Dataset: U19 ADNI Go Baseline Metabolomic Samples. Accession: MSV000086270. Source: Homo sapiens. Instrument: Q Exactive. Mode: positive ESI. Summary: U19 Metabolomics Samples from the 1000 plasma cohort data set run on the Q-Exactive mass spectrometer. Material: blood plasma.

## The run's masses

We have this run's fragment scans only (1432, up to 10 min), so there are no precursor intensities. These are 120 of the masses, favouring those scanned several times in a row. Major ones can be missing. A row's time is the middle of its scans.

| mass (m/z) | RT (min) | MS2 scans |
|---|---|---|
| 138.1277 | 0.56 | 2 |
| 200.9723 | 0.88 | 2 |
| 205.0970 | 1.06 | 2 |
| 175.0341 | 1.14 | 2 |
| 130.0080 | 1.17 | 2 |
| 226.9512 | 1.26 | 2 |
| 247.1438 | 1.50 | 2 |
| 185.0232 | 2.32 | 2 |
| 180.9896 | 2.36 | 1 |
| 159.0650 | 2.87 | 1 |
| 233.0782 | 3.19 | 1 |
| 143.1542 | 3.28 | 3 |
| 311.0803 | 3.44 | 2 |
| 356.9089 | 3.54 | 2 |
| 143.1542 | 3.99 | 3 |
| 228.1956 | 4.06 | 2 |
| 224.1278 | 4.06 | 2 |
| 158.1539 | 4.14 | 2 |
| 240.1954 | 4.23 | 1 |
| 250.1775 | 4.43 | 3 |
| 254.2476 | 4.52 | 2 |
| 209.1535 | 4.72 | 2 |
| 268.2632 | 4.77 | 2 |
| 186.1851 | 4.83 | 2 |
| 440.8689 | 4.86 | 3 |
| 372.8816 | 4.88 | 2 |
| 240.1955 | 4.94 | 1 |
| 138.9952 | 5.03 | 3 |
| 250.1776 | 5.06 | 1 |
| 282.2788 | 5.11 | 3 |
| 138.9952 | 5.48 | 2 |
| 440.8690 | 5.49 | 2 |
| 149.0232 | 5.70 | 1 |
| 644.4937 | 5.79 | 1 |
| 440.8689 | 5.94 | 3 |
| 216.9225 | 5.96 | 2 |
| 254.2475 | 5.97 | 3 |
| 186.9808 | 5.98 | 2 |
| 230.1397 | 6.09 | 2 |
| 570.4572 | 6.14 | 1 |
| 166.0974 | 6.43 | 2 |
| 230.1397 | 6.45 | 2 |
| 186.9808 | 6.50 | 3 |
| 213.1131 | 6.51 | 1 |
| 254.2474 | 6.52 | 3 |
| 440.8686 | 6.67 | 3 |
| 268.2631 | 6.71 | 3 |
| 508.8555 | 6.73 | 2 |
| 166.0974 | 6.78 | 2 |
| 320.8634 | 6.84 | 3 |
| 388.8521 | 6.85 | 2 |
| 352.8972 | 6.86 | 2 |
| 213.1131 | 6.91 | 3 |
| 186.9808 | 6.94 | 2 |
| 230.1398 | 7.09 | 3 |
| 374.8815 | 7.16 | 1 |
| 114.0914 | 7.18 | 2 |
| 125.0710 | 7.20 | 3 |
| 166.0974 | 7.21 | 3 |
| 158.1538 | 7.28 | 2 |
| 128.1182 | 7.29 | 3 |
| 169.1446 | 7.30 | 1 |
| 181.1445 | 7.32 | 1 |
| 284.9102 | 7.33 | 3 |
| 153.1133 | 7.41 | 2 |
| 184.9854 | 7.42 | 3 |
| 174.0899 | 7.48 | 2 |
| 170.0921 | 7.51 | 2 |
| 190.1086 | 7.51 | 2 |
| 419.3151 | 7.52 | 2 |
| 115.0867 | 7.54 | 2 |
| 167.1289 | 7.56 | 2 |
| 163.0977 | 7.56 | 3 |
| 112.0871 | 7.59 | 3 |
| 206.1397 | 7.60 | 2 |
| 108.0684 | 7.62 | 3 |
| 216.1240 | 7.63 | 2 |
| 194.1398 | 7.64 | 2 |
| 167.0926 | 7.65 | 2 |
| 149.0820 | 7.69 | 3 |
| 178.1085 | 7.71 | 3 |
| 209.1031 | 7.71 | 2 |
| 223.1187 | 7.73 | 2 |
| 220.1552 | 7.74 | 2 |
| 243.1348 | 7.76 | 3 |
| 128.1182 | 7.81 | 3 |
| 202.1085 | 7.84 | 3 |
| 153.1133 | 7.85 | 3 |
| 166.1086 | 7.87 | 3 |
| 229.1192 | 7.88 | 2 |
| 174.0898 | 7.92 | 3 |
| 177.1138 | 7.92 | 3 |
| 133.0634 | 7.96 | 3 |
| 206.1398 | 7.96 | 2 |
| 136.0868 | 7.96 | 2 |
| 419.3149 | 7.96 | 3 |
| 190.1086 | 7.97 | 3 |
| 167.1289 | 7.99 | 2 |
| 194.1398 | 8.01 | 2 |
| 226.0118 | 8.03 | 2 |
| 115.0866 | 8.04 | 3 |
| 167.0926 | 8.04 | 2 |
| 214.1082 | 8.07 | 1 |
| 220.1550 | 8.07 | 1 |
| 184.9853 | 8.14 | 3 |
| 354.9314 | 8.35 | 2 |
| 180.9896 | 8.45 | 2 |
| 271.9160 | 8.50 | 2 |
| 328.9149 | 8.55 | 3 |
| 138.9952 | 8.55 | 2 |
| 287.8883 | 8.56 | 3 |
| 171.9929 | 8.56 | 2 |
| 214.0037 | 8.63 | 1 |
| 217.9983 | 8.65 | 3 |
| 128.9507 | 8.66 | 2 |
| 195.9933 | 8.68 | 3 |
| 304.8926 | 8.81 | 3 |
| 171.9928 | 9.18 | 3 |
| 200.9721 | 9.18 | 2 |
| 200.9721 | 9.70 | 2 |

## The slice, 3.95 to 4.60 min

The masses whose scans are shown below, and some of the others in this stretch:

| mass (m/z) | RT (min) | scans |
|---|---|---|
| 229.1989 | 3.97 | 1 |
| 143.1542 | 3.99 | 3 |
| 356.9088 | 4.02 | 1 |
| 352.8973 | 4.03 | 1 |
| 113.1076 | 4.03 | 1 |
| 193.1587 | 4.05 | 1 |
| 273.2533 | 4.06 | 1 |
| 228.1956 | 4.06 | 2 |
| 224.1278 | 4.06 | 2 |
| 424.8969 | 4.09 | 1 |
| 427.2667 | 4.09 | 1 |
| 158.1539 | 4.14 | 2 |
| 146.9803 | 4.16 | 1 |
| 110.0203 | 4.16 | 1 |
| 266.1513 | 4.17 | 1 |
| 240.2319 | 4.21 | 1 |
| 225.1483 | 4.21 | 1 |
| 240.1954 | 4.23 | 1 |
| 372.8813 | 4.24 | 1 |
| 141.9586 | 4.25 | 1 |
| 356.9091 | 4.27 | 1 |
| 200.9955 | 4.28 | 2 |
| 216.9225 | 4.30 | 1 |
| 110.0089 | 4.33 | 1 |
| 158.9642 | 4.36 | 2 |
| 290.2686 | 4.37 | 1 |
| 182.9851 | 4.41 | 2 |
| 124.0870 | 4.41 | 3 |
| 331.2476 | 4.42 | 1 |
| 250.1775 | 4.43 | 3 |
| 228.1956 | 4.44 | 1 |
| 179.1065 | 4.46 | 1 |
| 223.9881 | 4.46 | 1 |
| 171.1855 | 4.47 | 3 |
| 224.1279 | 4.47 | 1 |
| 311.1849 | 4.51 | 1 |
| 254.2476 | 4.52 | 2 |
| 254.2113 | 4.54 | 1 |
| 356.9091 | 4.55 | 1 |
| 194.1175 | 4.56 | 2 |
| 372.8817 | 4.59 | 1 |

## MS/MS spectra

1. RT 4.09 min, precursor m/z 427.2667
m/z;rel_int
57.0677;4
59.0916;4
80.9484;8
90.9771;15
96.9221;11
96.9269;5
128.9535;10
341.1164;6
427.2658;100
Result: Ion formula C21H40NaO7+; adduct and structure open. This ion alone may not settle the call.

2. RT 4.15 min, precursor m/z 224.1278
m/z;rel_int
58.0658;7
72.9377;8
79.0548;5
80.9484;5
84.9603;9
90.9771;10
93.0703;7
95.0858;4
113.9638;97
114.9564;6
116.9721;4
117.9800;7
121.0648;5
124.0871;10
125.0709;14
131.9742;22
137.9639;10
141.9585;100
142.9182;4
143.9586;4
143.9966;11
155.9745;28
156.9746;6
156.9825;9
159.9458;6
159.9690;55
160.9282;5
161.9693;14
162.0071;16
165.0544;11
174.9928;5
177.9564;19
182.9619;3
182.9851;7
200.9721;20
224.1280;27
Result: Tentative composition C12H18NO3+. This scan alone may not settle the call. Some main peaks are unassigned, so the spectrum may be mixed.

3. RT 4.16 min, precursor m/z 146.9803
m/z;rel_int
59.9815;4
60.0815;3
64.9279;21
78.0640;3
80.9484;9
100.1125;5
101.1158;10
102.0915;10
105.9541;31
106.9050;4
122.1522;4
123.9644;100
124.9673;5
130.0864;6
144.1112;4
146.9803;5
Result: Reads as inorganic or metal-containing ion. Estimated probability 0.80.

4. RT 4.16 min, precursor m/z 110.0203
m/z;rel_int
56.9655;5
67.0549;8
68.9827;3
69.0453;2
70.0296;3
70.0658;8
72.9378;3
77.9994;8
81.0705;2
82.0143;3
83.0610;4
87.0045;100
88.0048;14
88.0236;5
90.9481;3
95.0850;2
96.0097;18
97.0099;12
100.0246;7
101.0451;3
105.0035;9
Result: Reads as inorganic or metal-containing ion. This scan alone may not settle the call. Estimated probability 0.89.

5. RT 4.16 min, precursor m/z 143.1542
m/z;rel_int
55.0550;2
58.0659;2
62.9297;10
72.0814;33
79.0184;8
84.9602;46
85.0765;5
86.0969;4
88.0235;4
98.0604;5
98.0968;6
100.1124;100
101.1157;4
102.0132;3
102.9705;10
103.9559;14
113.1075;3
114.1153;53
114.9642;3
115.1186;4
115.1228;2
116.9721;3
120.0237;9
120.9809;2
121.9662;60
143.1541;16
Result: Ion C8H19N2+, likely [M+H]+ of C8H18N2; structure open. Estimated probability 0.73.
Peak assignments:
- 72.0814: C4H10N+ (C4H9N lost)
- 85.0765: C4H9N2+ (C4H10 lost)
- 86.0969: C5H12N+ (C3H7N lost)
- 98.0968: C6H12N+ (C2H7N lost)
- 100.1124: C6H14N+ (C2H5N lost)
- 143.1541: C8H19N2+ precursor

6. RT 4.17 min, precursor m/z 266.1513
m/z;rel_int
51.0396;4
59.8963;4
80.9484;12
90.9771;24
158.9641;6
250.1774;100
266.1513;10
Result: Ion formula C13H25KNO2+; adduct and structure open. This ion alone may not settle the call. Some main peaks are unassigned, so the spectrum may be mixed.

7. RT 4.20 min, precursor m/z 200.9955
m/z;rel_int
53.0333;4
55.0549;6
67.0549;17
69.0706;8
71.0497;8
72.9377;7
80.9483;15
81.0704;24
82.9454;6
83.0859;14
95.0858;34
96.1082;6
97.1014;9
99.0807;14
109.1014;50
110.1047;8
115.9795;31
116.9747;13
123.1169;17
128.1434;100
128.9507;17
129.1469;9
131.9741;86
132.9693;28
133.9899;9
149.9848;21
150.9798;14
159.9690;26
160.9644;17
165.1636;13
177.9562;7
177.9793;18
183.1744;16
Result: Reads as metal adduct ion. Estimated probability 0.65.

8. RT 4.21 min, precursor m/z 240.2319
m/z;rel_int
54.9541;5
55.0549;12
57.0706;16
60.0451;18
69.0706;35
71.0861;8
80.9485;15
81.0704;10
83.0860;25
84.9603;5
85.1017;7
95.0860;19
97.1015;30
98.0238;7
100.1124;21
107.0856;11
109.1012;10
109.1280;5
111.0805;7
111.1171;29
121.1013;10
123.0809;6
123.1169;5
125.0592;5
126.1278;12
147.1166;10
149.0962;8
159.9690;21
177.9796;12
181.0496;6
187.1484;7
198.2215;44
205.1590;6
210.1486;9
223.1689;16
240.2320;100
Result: Ion C15H30NO+, likely [M+H]+ of C15H29NO; structure open. Estimated probability 0.82.
Peak assignments:
- 55.0549: C4H7+ (C11H23NO lost)
- 57.0706: C4H9+ (C11H21NO lost)
- 60.0451: C2H6NO+ (C13H24 lost)
- 69.0706: C5H9+ (C10H21NO lost)
- 71.0861: C5H11+ (C10H19NO lost)
- 81.0704: C6H9+ (C9H21NO lost)
- 83.0860: C6H11+ (C9H19NO lost)
- 85.1017: C6H13+ (C9H17NO lost)
- 95.0860: C7H11+ (C8H19NO lost)
- 97.1015: C7H13+ (C8H17NO lost)
- 100.1124: C6H14N+ (C9H16O lost)
- 107.0856: C8H11+
- 109.1012: C8H13+ (C7H17NO lost)
- 111.0805: C7H11O+ (C8H19N lost)
- 111.1171: C8H15+ (C7H15NO lost)
- 121.1013: C9H13+
- 123.0809: C8H11O+
- 123.1169: C9H15+ (C6H15NO lost)
- 126.1278: C8H16N+ (C7H14O lost)
- 198.2215: C13H28N+ (C2H2O lost)
- 240.2320: C15H30NO+ precursor

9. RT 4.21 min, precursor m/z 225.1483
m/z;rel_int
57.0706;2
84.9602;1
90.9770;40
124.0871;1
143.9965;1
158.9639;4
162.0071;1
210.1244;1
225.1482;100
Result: Ion formula C13H21O3+; adduct and structure open. This scan alone may not settle the call.

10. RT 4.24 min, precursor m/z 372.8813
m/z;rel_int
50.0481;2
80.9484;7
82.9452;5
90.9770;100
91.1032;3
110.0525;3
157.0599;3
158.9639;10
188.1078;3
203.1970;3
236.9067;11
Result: Reads as inorganic or metal-containing ion. Estimated probability 0.80.

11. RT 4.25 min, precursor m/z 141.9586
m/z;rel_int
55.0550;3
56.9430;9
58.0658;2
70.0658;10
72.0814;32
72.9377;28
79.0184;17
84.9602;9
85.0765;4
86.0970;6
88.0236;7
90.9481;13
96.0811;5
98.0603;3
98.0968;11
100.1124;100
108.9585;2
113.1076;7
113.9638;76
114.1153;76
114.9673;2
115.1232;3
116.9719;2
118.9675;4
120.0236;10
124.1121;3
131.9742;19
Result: Reads as inorganic or metal-containing ion. This scan alone may not settle the call. Estimated probability 0.78.

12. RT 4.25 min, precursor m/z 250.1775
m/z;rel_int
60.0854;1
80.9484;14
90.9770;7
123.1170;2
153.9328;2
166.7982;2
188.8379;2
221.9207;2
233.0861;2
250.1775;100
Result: Reads as inorganic or metal-containing ion. Estimated probability 0.80.

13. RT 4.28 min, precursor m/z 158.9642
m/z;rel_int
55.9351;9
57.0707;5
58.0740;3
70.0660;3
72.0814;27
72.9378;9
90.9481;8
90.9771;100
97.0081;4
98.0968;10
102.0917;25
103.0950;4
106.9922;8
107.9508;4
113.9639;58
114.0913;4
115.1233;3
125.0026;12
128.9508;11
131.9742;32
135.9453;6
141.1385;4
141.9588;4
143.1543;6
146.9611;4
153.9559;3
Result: Reads as salt cluster ion. Estimated probability 0.80.

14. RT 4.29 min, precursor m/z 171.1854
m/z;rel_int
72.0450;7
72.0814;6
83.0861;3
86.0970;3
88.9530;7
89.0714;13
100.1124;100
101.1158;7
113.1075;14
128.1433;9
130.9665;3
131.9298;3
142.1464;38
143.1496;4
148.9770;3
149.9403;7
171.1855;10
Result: Ion C10H23N2+, likely [M+H]+ of C10H22N2; structure open. Estimated probability 0.89.
Peak assignments:
- 72.0814: C4H10N+ (C6H13N lost)
- 100.1124: C6H14N+ (C4H9N lost)
- 113.1075: C6H13N2+ (C4H10 lost)
- 128.1433: C8H18N+ (C2H5N lost)
- 171.1855: C10H23N2+ precursor
Possible structures for C10H22N2 [M+H]+ (probability):
- N,N,N',N'-tetraethylethene-1,2-diamine, CCN(C=CN(CC)CC)CC: 17%
- other: 83%

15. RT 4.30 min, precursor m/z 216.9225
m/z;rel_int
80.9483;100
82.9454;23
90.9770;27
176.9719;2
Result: Probably not a sample metabolite as such: salt cluster ion, C2O2ClF3Na3+. Estimated probability 0.97.

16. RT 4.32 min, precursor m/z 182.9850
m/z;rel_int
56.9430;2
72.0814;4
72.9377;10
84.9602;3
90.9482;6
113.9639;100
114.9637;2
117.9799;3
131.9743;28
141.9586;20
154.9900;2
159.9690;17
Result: Reads as inorganic or metal-containing ion. Estimated probability 0.80.

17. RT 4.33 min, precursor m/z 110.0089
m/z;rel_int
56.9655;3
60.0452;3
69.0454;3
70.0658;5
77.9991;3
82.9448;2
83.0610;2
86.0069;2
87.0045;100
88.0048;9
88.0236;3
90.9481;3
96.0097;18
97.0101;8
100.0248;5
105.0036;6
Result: Probably not a sample metabolite as such: magnesium adduct ion, MgC3H4NO2+. Estimated probability 0.94.

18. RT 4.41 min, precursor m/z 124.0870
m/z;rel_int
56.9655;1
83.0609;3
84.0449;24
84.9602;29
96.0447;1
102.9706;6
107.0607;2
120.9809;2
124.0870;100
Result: Tentative composition C6H10N3+. This spectrum alone may not be enough to confirm it.

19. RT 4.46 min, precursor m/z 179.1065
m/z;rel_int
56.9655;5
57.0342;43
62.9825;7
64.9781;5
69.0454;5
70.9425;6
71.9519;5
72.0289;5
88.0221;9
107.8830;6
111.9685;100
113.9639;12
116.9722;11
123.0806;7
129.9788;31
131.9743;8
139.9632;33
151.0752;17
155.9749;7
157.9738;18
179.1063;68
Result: Ion formula C11H15O2+; adduct and structure open. This scan alone may not settle the call. Some main peaks are unassigned, so the spectrum may be mixed.

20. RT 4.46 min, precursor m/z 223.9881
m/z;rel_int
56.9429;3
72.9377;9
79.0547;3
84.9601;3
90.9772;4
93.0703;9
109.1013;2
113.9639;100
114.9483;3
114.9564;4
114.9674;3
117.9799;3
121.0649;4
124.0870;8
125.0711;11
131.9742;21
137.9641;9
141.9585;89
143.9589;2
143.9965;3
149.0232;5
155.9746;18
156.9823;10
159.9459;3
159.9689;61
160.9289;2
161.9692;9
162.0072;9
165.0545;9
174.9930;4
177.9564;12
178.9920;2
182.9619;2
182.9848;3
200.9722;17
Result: Reads as inorganic or metal-containing ion. Estimated probability 0.80.

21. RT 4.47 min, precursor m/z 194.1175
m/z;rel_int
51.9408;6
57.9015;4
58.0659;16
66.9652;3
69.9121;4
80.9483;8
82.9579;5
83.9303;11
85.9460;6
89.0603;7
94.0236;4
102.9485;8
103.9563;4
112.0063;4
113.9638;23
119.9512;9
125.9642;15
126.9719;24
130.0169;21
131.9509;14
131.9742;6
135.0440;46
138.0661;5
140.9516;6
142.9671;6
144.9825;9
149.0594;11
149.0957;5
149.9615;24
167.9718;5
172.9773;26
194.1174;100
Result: Ion formula C11H16NO2+; adduct and structure open. This scan alone may not settle the call.

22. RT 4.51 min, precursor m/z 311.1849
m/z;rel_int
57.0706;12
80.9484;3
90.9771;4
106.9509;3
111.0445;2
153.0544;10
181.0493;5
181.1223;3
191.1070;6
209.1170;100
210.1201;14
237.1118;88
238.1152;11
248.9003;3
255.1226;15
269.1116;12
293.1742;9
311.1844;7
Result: Ion C17H27O5+, likely [M+H]+ of C17H26O5; structure open. Estimated probability 0.81.
Peak assignments:
- 57.0706: C4H9+
- 153.0544: C8H9O3+ (C9H18O2 lost)
- 181.0493: C9H9O4+ (C8H18O lost)
- 191.1070: C12H15O2+ (C5H12O3 lost)
- 209.1170: C12H17O3+ (C5H10O2 lost)
- 237.1118: C13H17O4+ (C4H10O lost)
- 255.1226: C13H19O5+ (C4H8 lost)
- 293.1742: C17H25O4+ (H2O lost)
- 311.1844: C17H27O5+ precursor

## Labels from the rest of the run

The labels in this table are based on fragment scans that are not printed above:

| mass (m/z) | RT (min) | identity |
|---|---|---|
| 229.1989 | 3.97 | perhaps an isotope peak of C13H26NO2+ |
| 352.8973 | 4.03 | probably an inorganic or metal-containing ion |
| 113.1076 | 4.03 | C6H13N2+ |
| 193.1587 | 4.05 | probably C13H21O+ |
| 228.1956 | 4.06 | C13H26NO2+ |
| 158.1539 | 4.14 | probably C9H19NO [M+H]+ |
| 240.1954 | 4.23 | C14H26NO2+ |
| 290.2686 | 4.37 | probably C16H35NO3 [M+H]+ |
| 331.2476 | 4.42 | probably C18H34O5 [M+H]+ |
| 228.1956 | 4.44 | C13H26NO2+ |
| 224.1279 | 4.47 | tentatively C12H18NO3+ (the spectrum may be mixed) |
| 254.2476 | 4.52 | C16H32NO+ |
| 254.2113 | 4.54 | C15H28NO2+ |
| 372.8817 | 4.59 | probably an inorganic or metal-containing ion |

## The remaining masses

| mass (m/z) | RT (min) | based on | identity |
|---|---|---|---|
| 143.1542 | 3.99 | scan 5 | probably C8H18N2 [M+H]+ |
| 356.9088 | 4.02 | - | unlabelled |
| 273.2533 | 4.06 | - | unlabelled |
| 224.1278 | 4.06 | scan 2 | tentatively C12H18NO3+ (the spectrum may be mixed) |
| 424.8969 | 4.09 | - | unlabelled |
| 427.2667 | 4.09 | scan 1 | probably C21H40NaO7+ |
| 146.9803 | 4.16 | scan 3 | probably an inorganic or metal-containing ion |
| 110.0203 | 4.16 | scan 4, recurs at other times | probably an inorganic or metal-containing ion (perhaps background, or a peak's tail) |
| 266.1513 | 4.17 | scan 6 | probably C13H25KNO2+ (the spectrum may be mixed) |
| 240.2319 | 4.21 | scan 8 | probably C15H29NO [M+H]+ |
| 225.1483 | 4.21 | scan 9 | probably C13H21O3+ |
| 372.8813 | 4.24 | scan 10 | probably an inorganic or metal-containing ion |
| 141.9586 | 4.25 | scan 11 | probably an inorganic or metal-containing ion |
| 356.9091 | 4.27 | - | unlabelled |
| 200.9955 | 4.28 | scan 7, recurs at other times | probably a metal adduct ion (perhaps background, or a peak's tail) |
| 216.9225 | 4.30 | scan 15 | probably a salt cluster ion |
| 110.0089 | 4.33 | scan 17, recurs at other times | probably a magnesium adduct ion (perhaps background, or a peak's tail) |
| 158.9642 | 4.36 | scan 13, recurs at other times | probably a salt cluster ion (perhaps background, or a peak's tail) |
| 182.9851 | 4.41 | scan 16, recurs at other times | probably an inorganic or metal-containing ion (perhaps background, or a peak's tail) |
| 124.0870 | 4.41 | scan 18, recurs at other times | tentatively C6H10N3+ (perhaps background, or a peak's tail) |
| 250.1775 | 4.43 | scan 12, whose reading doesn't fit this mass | unlabelled |
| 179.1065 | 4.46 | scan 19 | probably C11H15O2+ (the spectrum may be mixed) |
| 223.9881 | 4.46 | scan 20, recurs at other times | probably an inorganic or metal-containing ion (perhaps background, or a peak's tail) |
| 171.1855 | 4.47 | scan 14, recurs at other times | probably C10H22N2 [M+H]+ (perhaps background, or a peak's tail) |
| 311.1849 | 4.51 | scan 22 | probably C17H26O5 [M+H]+ |
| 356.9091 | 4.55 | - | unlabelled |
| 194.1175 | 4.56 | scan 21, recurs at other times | probably C11H16NO2+ (perhaps background, or a peak's tail) |